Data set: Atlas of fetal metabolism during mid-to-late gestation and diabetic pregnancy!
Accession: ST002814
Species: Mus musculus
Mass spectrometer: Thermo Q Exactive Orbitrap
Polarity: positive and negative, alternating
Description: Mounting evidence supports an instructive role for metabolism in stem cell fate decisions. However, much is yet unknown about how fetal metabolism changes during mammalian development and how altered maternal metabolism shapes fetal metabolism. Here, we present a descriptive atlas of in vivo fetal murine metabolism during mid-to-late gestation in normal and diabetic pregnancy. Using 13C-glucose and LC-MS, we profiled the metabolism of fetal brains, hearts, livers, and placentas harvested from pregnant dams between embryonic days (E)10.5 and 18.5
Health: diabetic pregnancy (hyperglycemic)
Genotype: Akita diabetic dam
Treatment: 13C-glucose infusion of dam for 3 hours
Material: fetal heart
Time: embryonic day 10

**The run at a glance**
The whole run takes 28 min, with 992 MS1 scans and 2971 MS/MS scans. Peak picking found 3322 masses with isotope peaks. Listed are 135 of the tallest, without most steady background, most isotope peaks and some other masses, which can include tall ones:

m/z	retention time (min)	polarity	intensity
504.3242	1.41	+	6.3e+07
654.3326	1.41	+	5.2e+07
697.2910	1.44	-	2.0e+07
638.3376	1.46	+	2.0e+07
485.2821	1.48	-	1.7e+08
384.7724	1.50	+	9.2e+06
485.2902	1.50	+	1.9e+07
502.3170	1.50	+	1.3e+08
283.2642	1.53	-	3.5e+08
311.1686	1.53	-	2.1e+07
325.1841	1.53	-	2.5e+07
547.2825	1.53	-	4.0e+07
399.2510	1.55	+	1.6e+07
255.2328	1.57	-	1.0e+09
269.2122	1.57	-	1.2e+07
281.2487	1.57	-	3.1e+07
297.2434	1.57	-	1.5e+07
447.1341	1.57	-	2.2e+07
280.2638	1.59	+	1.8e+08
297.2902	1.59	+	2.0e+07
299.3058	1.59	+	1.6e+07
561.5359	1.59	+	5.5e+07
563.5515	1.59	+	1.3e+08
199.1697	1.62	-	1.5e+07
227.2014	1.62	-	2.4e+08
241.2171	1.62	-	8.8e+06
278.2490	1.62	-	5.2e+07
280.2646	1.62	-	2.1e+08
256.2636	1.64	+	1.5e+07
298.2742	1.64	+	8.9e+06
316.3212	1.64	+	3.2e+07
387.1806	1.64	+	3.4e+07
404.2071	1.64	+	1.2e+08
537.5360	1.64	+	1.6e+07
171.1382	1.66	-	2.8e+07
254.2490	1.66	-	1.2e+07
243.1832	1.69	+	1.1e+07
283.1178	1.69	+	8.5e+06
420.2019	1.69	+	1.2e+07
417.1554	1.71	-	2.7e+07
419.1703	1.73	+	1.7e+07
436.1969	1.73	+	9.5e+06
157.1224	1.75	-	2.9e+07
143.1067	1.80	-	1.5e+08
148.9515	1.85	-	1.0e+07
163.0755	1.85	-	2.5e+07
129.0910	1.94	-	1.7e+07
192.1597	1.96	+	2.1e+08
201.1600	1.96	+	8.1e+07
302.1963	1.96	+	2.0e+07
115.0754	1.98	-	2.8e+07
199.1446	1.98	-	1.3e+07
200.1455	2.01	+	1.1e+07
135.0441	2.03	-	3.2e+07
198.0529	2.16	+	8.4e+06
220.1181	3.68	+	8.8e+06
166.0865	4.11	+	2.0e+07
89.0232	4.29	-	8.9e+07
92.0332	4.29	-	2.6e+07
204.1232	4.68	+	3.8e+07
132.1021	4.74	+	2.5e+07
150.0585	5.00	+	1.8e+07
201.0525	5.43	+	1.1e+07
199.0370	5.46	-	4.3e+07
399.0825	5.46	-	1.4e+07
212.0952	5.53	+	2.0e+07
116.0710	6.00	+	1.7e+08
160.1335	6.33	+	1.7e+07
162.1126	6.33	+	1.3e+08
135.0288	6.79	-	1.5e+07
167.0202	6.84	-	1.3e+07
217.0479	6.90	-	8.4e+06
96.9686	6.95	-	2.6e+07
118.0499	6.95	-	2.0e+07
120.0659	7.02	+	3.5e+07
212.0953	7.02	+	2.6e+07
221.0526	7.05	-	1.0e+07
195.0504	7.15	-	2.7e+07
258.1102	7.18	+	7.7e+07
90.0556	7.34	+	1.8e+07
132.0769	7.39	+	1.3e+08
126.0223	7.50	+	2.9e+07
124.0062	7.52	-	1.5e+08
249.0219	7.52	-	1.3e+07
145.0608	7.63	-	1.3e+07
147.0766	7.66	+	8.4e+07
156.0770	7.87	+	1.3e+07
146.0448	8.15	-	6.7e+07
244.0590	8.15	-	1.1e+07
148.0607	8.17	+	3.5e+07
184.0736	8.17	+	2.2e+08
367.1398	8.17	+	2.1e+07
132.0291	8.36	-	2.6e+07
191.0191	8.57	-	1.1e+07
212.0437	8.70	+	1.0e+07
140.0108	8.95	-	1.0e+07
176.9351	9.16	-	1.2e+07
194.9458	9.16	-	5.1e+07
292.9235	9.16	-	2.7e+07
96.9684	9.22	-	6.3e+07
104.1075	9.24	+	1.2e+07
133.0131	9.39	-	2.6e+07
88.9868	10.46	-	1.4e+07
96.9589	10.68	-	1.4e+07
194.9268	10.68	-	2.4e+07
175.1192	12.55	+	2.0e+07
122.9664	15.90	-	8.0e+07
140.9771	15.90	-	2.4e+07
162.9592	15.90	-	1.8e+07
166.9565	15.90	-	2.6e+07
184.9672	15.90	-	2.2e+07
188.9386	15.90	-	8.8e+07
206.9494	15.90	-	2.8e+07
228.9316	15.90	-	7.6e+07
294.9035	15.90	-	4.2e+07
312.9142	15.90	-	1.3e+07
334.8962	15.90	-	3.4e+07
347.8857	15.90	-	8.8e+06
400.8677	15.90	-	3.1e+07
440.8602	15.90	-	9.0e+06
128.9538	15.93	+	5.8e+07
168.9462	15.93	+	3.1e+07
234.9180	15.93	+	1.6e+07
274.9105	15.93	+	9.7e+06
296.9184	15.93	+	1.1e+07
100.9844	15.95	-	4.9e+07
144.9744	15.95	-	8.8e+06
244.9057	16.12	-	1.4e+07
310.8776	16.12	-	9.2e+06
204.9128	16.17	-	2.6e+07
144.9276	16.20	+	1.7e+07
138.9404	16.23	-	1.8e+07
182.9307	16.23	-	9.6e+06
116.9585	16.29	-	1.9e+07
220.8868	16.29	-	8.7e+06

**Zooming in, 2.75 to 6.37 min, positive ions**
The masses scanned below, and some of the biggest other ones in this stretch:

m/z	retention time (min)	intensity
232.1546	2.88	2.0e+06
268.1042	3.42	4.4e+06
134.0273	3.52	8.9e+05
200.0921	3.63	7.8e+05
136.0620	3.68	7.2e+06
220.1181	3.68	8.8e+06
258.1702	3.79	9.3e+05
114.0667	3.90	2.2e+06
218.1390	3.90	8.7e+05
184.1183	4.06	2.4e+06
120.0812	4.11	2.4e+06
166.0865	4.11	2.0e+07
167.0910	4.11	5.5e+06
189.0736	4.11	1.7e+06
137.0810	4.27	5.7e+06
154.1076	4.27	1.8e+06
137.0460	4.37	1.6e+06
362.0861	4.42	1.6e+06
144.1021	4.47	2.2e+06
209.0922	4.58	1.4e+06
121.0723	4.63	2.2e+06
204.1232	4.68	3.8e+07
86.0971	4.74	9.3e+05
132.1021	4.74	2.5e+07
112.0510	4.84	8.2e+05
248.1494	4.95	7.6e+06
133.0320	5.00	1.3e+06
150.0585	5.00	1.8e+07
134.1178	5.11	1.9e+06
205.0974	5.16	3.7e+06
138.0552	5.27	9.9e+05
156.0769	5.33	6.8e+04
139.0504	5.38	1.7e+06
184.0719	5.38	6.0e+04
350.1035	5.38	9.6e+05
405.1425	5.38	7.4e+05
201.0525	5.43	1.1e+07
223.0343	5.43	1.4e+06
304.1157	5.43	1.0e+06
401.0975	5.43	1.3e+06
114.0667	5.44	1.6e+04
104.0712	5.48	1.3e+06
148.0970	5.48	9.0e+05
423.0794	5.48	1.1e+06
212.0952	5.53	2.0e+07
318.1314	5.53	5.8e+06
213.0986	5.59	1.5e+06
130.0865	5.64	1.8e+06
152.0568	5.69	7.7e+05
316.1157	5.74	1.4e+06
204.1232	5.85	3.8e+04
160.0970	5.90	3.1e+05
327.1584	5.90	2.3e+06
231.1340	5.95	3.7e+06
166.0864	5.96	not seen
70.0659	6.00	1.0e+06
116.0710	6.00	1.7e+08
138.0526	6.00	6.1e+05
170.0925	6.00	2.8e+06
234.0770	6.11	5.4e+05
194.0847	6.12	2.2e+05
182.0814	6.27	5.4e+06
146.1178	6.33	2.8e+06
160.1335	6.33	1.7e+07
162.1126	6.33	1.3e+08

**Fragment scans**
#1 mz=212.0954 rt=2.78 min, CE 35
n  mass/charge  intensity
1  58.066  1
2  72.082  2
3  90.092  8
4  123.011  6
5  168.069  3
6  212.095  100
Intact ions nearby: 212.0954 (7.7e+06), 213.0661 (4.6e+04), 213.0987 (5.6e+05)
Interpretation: Composition C7H18NO4S+; not identified further.
Peak formulas, by exact mass:
212.095 = precursor
168.069 = C5H14NO3S+ (loss of C2H4O)
123.011 = C3H7O3S+ (loss of C4H11NO)
90.092 = C4H12NO+
72.082 = C4H10N+
58.066 = C3H8N+

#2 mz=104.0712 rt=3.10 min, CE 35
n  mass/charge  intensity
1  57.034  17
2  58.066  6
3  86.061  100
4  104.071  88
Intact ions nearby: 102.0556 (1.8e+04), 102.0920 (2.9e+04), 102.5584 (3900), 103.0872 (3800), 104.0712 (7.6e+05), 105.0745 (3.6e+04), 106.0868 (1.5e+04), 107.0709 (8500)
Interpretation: [M+H]+ of C4H9NO2; a weak lead is 3-aminoisobutanoic acid, CC(CN)C(=O)O or something close to it.
Candidates for C4H9NO2 [M+H]+, with the chance of each:
3-aminoisobutanoic acid, CC(CN)C(=O)O, p=0.40
not listed, p=0.60
Peak formulas, by exact mass:
104.071 = precursor
86.061 = C4H8NO+ (loss of H2O)
58.066 = C3H8N+ (loss of CH2O2)
57.034 = C3H5O+ (loss of CH5NO)

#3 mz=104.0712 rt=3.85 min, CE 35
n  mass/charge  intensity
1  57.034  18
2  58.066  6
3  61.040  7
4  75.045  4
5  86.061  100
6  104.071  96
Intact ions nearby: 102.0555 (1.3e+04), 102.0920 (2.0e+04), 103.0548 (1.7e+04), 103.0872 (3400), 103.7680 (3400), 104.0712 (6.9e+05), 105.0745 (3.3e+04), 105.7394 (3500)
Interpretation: [M+H]+ of C4H9NO2; a weak lead is 3-aminoisobutanoic acid, CC(CN)C(=O)O or something close to it.
Candidates for C4H9NO2 [M+H]+, with the chance of each:
3-aminoisobutanoic acid, CC(CN)C(=O)O, p=0.40
not listed, p=0.60
Peak formulas, by exact mass:
104.071 = precursor
86.061 = C4H8NO+ (loss of H2O)
75.045 = C3H7O2+ (loss of CH3N)
58.066 = C3H8N+ (loss of CH2O2)
57.034 = C3H5O+ (loss of CH5NO)

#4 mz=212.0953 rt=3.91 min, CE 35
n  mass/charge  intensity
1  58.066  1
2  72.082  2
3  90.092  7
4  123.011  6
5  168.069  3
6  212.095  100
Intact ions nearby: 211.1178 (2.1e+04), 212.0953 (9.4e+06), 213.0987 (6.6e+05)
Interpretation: Composition C7H18NO4S+; not identified further. Likely class: Organic sulfonic acids and derivatives.
Peak formulas, by exact mass:
212.095 = precursor
168.069 = C5H14NO3S+ (loss of C2H4O)
123.011 = C3H7O3S+ (loss of C4H11NO)
90.092 = C4H12NO+
72.082 = C4H10N+
58.066 = C3H8N+

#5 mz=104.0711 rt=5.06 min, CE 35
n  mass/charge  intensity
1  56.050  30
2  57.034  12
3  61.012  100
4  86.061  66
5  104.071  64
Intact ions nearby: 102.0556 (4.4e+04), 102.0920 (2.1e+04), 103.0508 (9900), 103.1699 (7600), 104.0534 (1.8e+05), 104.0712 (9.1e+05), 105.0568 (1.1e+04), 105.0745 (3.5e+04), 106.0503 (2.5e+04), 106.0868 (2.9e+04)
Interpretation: Composition C4H10NO2+; not identified further.
Peak formulas, by exact mass:
104.071 = precursor
86.061 = C4H8NO+ (loss of H2O)
57.034 = C3H5O+ (loss of CH5NO)
56.050 = C3H6N+ (loss of CH4O2)

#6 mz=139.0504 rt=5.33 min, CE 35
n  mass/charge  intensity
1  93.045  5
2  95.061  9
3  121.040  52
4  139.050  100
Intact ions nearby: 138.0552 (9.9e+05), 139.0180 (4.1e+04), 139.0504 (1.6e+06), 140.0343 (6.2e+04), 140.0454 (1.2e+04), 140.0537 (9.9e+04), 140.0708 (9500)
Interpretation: Likely Urocanic acid, O=C(O)C=Cc1cnc[nH]1 or a close isomer (C6H6N2O2, [M+H]+).
Candidates for C6H6N2O2 [M+H]+, with the chance of each:
Urocanic acid, O=C(O)C=Cc1cnc[nH]1, p=0.46
not listed, p=0.54
Peak formulas, by exact mass:
139.050 = precursor
121.040 = C6H5N2O+ (loss of H2O)
95.061 = C5H7N2+ (loss of CO2)
93.045 = C5H5N2+ (loss of CH2O2)

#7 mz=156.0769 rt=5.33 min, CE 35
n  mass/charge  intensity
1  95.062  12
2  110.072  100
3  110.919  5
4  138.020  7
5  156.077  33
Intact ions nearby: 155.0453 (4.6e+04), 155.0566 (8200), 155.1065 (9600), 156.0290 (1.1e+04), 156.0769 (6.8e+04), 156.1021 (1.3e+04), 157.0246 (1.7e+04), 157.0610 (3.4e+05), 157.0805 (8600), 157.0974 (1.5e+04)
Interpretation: Ion C6H10N3O2+, likely [M+H]+ of C6H9N3O2; structure open.
Candidates for C6H9N3O2 [M+H]+, with the chance of each:
histidine, NC(Cc1c[nH]cn1)C(=O)O, p=0.39
Cc1ncc(N)n1CC(=O)O (in silico), p=0.05
3-Imidazolyl-alanine, NC(Cc1ncc[nH]1)C(=O)O, p=0.03
not listed, p=0.53
Peak formulas, by exact mass:
156.077 = precursor
110.072 = C5H8N3+ (loss of CH2O2)
95.062 = C5H7N2+ (loss of CH3NO2)

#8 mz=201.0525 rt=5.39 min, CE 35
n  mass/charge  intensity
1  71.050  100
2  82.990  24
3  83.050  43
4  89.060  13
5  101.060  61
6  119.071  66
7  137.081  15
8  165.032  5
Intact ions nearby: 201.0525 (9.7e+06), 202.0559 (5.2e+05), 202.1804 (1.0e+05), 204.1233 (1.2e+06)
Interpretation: Likely OCC(CO)(CO)COP(O)O (C5H13O6P, [M+H]+).
Candidates for C5H13O6P [M+H]+, with the chance of each:
OCC(CO)(CO)COP(O)O, p=0.72
not listed, p=0.28
Peak formulas, by exact mass:
165.032 = C5H10O4P+ (loss of 2 H2O)
119.071 = C5H11O3+ (*CC(CO)(CO)CO)
101.060 = C5H9O2+
89.060 = C4H9O2+
83.050 = C5H7O+
82.990 = H4O3P+
71.050 = C4H7O+

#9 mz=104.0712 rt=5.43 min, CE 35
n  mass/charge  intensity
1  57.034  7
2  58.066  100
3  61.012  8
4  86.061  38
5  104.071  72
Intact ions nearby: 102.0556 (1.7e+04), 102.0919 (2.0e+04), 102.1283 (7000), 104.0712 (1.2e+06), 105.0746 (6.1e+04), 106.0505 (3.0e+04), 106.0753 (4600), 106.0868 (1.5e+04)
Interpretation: Likely 3-aminoisobutanoic acid, CC(CN)C(=O)O (C4H9NO2, [M+H]+).
Candidates for C4H9NO2 [M+H]+, with the chance of each:
3-aminoisobutanoic acid, CC(CN)C(=O)O, p=0.70
not listed, p=0.30
Peak formulas, by exact mass:
104.071 = precursor
86.061 = C4H8NO+ (loss of H2O)
58.066 = C3H8N+ (loss of CH2O2)
57.034 = C3H5O+ (loss of CH5NO)

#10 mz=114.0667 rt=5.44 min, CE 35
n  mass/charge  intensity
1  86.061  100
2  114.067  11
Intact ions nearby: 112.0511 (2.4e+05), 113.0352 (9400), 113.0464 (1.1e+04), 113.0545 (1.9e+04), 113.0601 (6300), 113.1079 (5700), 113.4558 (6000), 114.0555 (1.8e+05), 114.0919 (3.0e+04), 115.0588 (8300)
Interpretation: Ion C4H8N3O+, likely [M+H]+ of C4H7N3O; structure open. The spectrum may be mixed.

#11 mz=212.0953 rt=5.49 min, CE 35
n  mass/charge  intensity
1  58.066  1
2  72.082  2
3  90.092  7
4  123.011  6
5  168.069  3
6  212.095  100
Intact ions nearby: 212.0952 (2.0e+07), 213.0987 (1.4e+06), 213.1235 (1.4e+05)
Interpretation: Composition C7H18NO4S+; not identified further.
Peak formulas, by exact mass:
212.095 = precursor
168.069 = C5H14NO3S+ (loss of C2H4O)
123.011 = C3H7O3S+ (loss of C4H11NO)
90.092 = C4H12NO+
72.082 = C4H10N+
58.066 = C3H8N+

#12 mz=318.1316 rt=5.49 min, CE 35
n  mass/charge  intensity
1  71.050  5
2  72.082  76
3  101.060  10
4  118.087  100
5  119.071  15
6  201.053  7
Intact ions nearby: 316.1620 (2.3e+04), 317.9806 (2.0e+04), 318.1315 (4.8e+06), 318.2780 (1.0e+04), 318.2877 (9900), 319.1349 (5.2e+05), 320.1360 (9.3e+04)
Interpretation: Tentative formulas, best first: C10H25NO8P+ 0.55. If right, neutral C10H24NO8P, [M+H]+. Assuming C10H25NO8P+: assigned ions: 201.053 C5H14O6P+, 119.071 C5H11O3+, 118.087 C5H12NO2+, 101.060 C5H9O2+, 72.082 C4H10N+, 71.050 C4H7O+. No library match.

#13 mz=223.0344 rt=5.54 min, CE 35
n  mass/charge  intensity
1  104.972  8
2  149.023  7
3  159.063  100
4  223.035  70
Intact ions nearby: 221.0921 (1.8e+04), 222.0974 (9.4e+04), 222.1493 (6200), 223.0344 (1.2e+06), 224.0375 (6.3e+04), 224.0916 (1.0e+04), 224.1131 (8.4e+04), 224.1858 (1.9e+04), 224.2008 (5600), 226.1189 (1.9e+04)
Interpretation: Comes out with scan 8, and the two masses fit one molecule, C5H13O6P, as [M+H]+ there and [M+Na]+ here. That would make the ion C5H13NaO6P+.

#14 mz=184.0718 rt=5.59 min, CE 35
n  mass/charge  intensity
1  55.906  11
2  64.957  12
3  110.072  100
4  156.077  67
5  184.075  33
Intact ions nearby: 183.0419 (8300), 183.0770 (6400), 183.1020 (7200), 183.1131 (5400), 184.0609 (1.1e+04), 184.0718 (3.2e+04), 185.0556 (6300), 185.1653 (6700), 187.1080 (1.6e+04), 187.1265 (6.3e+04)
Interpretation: Ion C7H10N3O3+, likely [M+H]+ of C7H9N3O3; structure open.
Candidates for C7H9N3O3 [M+H]+, with the chance of each:
2-formamido-3-(1H-imidazol-5-yl)propanoic acid, O=CNC(Cc1cnc[nH]1)C(=O)O, p=0.40
2-amino-3-(3-formylimidazol-4-yl)propanoic acid, NC(Cc1cncn1C=O)C(=O)O, p=0.07
O=CNC(Cc1ncc[nH]1)C(=O)O (in silico), p=0.03
not listed, p=0.50
Peak formulas, by exact mass:
156.077 = C6H10N3O2+ (loss of CO)
110.072 = C5H8N3+ (loss of C2H2O3)

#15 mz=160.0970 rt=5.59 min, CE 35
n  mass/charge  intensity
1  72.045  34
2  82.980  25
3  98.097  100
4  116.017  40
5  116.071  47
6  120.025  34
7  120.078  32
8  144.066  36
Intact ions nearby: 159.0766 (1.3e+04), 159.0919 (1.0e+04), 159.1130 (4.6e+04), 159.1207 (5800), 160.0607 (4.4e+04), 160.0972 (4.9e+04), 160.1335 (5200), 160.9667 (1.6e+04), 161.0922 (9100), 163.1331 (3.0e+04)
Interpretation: Ion formula probably C7H14NO3+. The spectrum may be mixed.
Peak formulas, by exact mass:
144.066 = C6H10NO3+ (loss of CH4)
116.071 = C5H10NO2+ (loss of C2H4O)
98.097 = C6H12N+ (loss of CH2O3)
72.045 = C3H6NO+ (loss of C4H8O2)

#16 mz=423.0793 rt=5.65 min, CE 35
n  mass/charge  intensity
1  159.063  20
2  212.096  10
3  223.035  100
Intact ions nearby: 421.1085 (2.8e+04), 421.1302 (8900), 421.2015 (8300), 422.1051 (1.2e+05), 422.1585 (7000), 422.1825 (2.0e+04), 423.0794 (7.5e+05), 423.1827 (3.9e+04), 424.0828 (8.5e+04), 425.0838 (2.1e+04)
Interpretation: This mass peaks at the same time as that of scan 8, and the two masses fit one molecule, C5H13O6P, as [M+H]+ there and [2M+Na]+ here. Tentatively OCC(CO)(CO)COP(O)O (C5H13O6P, [2M+Na]+). Another ion of the same compound would help confirm this.
Peak formulas, by exact mass:
223.035 = C5H13NaO6P+
159.063 = C5H12NaO4+

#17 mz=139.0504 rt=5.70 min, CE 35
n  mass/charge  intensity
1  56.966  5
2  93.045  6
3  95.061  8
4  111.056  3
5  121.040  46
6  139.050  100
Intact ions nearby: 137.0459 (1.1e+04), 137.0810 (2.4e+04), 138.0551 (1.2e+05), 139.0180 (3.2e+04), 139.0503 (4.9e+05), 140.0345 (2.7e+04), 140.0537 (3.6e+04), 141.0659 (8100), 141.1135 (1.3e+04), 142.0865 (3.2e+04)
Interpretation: Likely Urocanic acid, O=C(O)C=Cc1cnc[nH]1 or a close isomer (C6H6N2O2, [M+H]+).
Candidates for C6H6N2O2 [M+H]+, with the chance of each:
Urocanic acid, O=C(O)C=Cc1cnc[nH]1, p=0.46
not listed, p=0.54
Peak formulas, by exact mass:
139.050 = precursor
121.040 = C6H5N2O+ (loss of H2O)
111.056 = C5H7N2O+ (loss of CO)
95.061 = C5H7N2+ (loss of CO2)
93.045 = C5H5N2+ (loss of CH2O2)

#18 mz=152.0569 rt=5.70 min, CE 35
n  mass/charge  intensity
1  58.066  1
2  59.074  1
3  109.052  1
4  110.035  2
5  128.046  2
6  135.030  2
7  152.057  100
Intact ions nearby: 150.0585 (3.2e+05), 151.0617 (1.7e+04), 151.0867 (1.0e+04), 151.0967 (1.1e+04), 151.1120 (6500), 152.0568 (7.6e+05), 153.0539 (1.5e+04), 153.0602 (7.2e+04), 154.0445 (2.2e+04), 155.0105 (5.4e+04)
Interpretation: Composition C5H6N5O+; not identified further.
Peak formulas, by exact mass:
152.057 = precursor
135.030 = C5H3N4O+ (loss of NH3)
110.035 = C4H4N3O+ (loss of CH2N2)
109.052 = C4H5N4+ (loss of HNCO)

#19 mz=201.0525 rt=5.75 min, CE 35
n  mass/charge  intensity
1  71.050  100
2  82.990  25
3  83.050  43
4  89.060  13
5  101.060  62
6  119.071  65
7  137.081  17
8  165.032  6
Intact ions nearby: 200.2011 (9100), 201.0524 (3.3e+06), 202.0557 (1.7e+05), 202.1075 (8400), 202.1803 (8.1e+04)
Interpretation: Likely OCC(CO)(CO)COP(O)O (C5H13O6P, [M+H]+).
Candidates for C5H13O6P [M+H]+, with the chance of each:
OCC(CO)(CO)COP(O)O, p=0.72
not listed, p=0.28
Peak formulas, by exact mass:
165.032 = C5H10O4P+ (loss of 2 H2O)
119.071 = C5H11O3+ (*CC(CO)(CO)CO)
101.060 = C5H9O2+
89.060 = C4H9O2+
83.050 = C5H7O+
82.990 = H4O3P+
71.050 = C4H7O+

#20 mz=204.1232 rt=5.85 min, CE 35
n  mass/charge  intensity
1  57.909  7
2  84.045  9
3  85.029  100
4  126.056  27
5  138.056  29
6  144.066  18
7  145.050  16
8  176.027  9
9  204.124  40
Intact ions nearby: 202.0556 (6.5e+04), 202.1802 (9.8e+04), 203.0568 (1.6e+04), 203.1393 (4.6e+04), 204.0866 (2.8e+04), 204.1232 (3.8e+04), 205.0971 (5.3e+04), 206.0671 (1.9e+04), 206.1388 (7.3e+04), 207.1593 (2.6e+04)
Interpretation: [M]+ of C9H18NO4; a weak lead is Acetylcarnitine, CC(=O)OC(CC(=O)O)C[N+](C)(C)C or something close to it. Likely class: Fatty Acyls.
Peak formulas, by exact mass:
204.124 = precursor
145.050 = C6H9O4+ (loss of C3H9N)
144.066 = C6H10NO3+ (loss of C3H8O)
138.056 = C7H8NO2+
126.056 = C6H8NO2+
85.029 = C4H5O2+
84.045 = C4H6NO+

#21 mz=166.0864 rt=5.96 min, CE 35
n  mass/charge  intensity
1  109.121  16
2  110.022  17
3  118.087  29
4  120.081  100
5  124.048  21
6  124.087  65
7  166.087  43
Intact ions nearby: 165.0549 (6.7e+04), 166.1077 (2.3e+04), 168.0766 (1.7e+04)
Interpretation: Ion C9H12NO2+, likely [M+H]+ of C9H11NO2; structure open.

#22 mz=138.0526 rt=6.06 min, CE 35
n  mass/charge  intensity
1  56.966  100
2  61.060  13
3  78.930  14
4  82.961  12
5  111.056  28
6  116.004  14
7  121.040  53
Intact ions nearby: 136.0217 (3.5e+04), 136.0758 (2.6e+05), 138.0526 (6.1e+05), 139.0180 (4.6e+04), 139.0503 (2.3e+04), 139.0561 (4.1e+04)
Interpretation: Composition C5H9NNaO2+; not identified further. Another ion of the same compound would help confirm this. Much of the strong signal is not assigned to this ion.

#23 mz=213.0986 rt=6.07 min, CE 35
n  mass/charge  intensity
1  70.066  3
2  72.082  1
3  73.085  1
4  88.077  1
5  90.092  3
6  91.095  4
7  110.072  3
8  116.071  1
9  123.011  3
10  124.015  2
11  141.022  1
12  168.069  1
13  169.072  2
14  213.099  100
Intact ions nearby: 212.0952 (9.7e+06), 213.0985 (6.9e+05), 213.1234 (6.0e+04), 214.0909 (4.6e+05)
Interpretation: Composition C7H18NO4S+; not identified further. The selected precursor is its M+1 isotope peak.

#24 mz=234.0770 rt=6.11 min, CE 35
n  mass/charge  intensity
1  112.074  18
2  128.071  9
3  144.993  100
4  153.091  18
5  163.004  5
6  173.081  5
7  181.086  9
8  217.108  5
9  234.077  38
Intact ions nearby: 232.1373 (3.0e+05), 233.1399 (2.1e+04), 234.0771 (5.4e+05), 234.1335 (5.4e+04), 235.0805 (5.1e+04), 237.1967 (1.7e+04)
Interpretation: Ion C7H17NNaO4S+, likely [M+Na]+ of C7H17NO4S; structure open. This scan alone may not settle the call.
Candidates for C7H17NO4S [M+Na]+, with the chance of each:
C[N+](C)(CCO)CCCS(=O)(=O)[O-], p=0.43
not listed, p=0.57
Peak formulas, by exact mass:
234.077 = precursor
163.004 = C3H8NaO4S+ (loss of C4H9N)
144.993 = C3H6NaO3S+ (loss of C4H11NO)
128.071 = C6H10NO2+
112.074 = C4H11NNaO+

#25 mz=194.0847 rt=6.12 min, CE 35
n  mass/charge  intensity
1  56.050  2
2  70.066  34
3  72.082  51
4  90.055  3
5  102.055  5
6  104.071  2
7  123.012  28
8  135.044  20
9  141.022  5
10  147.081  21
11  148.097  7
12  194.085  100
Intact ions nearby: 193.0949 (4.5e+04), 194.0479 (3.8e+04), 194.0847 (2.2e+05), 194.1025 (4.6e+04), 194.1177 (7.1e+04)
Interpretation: Ion formula probably C7H16NO3S+.
Candidates for C7H16NO3S [M]+, with the chance of each:
C=C[N+](C)(C)CCCS(=O)(=O)O (in silico), p=0.13
not listed, p=0.87
Peak formulas, by exact mass:
194.085 = precursor
148.097 = C6H14NO3+ (loss of CH2S)
123.012 = C3H7O3S+ (loss of C4H9N)
104.071 = C4H10NO2+ (loss of C3H6OS)
102.055 = C4H8NO2+ (loss of C3H8OS)
90.055 = C3H8NO2+
72.082 = C4H10N+
70.066 = C4H8N+
56.050 = C3H6N+

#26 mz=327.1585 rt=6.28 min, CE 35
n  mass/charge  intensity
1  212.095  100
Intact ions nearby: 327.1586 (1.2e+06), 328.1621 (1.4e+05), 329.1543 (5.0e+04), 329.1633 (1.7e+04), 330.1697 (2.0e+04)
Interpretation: Tentative formulas, best first: C12H27N2O6S+ 0.15. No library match.

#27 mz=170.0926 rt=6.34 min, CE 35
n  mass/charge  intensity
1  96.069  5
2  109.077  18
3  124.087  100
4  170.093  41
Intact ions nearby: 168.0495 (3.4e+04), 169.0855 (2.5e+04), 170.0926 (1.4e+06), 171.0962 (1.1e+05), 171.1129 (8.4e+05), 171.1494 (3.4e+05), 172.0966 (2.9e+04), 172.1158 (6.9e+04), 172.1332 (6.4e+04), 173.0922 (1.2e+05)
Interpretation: Likely 1-Methyl-L-histidine, Cn1cnc(CC(N)C(=O)O)c1 (C7H11N3O2, [M+H]+).
Candidates for C7H11N3O2 [M+H]+, with the chance of each:
1-Methyl-L-histidine, Cn1cnc(CC(N)C(=O)O)c1, p=0.79
3-methylhistidine, Cn1cncc1CC(N)C(=O)O, p=0.04
not listed, p=0.17
Peak formulas, by exact mass:
170.093 = precursor
124.087 = C6H10N3+ (loss of CH2O2)
109.077 = C6H9N2+ (loss of CH3NO2)

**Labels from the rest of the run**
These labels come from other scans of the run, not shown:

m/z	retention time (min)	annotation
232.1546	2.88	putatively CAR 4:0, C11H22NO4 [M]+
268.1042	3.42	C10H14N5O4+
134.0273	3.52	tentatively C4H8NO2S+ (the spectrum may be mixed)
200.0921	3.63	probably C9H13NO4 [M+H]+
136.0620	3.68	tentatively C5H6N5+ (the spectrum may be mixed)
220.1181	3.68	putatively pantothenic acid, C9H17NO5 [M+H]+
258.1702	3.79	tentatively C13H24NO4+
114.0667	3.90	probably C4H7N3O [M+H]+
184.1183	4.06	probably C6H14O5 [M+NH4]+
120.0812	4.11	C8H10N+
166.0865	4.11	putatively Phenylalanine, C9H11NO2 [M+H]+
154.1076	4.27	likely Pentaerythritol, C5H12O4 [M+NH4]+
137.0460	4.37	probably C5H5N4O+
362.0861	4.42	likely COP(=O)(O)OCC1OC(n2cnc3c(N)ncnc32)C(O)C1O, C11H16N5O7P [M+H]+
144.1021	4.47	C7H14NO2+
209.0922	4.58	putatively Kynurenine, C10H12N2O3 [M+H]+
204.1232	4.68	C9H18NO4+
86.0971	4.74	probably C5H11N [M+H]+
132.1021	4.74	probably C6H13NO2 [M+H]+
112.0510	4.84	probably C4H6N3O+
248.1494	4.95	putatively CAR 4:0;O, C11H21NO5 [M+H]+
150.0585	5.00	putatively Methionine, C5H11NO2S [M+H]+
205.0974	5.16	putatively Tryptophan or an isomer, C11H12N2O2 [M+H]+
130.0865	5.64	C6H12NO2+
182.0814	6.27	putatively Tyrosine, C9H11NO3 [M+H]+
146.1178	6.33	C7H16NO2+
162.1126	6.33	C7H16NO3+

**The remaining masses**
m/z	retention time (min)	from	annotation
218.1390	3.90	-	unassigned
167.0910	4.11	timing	probably [M+H]+ of the molecule that gives 184.1183 (C6H14O5)
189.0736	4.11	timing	probably [M+Na]+ of the molecule that gives 184.1183 (C6H14O5)
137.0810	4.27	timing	probably [M+H]+ of the molecule that gives 154.1076 (likely Pentaerythritol)
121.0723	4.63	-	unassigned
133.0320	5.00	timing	probably [M+H-NH3]+ of the molecule that gives 150.0585 (putatively Methionine)
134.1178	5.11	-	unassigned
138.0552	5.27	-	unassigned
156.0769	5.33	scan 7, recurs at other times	probably C6H9N3O2 [M+H]+ (perhaps background, or a peak's tail)
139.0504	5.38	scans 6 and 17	likely Urocanic acid or an isomer, C6H6N2O2 [M+H]+
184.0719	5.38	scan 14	probably C7H9N3O3 [M+H]+
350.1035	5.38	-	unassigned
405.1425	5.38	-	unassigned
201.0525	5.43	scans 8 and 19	likely OCC(CO)(CO)COP(O)O, C5H13O6P [M+H]+, usually a lab contaminant
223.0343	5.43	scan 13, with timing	probably [M+Na]+ of the molecule that gives 201.0525 (likely OCC(CO)(CO)COP(O)O), usually a lab contaminant
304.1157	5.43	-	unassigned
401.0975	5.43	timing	probably [2M+H]+ of the molecule that gives 201.0525 (likely OCC(CO)(CO)COP(O)O), usually a lab contaminant
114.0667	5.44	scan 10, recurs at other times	probably C4H7N3O [M+H]+ (the spectrum may be mixed) (perhaps background, or a peak's tail)
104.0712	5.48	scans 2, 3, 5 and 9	likely 3-aminoisobutanoic acid, C4H9NO2 [M+H]+
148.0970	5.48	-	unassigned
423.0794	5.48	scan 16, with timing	probably [2M+Na]+ of the molecule that gives 201.0525 (likely OCC(CO)(CO)COP(O)O), usually a lab contaminant
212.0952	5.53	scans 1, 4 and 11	C7H18NO4S+
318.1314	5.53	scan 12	unassigned
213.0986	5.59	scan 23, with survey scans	probably an isotope peak of 212.0952
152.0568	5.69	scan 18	C5H6N5O+
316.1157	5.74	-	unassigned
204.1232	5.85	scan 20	tentatively Acetylcarnitine or an isomer, C9H18NO4 [M]+
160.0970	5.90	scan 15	tentatively C7H14NO3+ (the spectrum may be mixed)
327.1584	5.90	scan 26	unassigned
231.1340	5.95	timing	probably [2M+H]+ of the molecule that gives 138.0526 (C5H9NO2)
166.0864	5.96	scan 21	probably C9H11NO2 [M+H]+ (not in the survey scan, so doubtful)
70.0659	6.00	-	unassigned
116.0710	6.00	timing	probably [M+H]+ of the molecule that gives 138.0526 (C5H9NO2)
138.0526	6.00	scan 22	probably C5H9NNaO2+ (the spectrum may be mixed), which with 116.0710 and 231.1340 fits [M+Na]+ of C5H9NO2
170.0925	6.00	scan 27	likely 1-Methyl-L-histidine, C7H11N3O2 [M+H]+
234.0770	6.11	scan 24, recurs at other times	probably C7H17NO4S [M+Na]+ (perhaps background, or a peak's tail)
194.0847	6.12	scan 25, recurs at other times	tentatively C7H16NO3S+ (perhaps background, or a peak's tail)
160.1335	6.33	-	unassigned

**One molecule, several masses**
- At 4.06 min, 3 masses probably come from one molecule, C6H14O5: 184.1183 [M+NH4]+, 167.0910 [M+H]+ and 189.0736 [M+Na]+.
- At 4.27 min, 2 masses probably come from one molecule, likely Pentaerythritol (C5H12O4): 154.1076 [M+NH4]+ and 137.0810 [M+H]+.
- At 5.00 min, 2 masses probably come from one molecule, putatively Methionine (C5H11NO2S): 150.0585 [M+H]+ and 133.0320 [M+H-NH3]+.
- At 5.43 min, 4 masses probably come from one molecule, likely OCC(CO)(CO)COP(O)O (C5H13O6P), usually a lab contaminant: 201.0525 [M+H]+, 223.0343 [M+Na]+, 401.0975 [2M+H]+ and 423.0794 [2M+Na]+.
- At 6.00 min, 3 masses probably come from one molecule, C5H9NO2: 138.0526 [M+Na]+, 116.0710 [M+H]+ and 231.1340 [2M+H]+.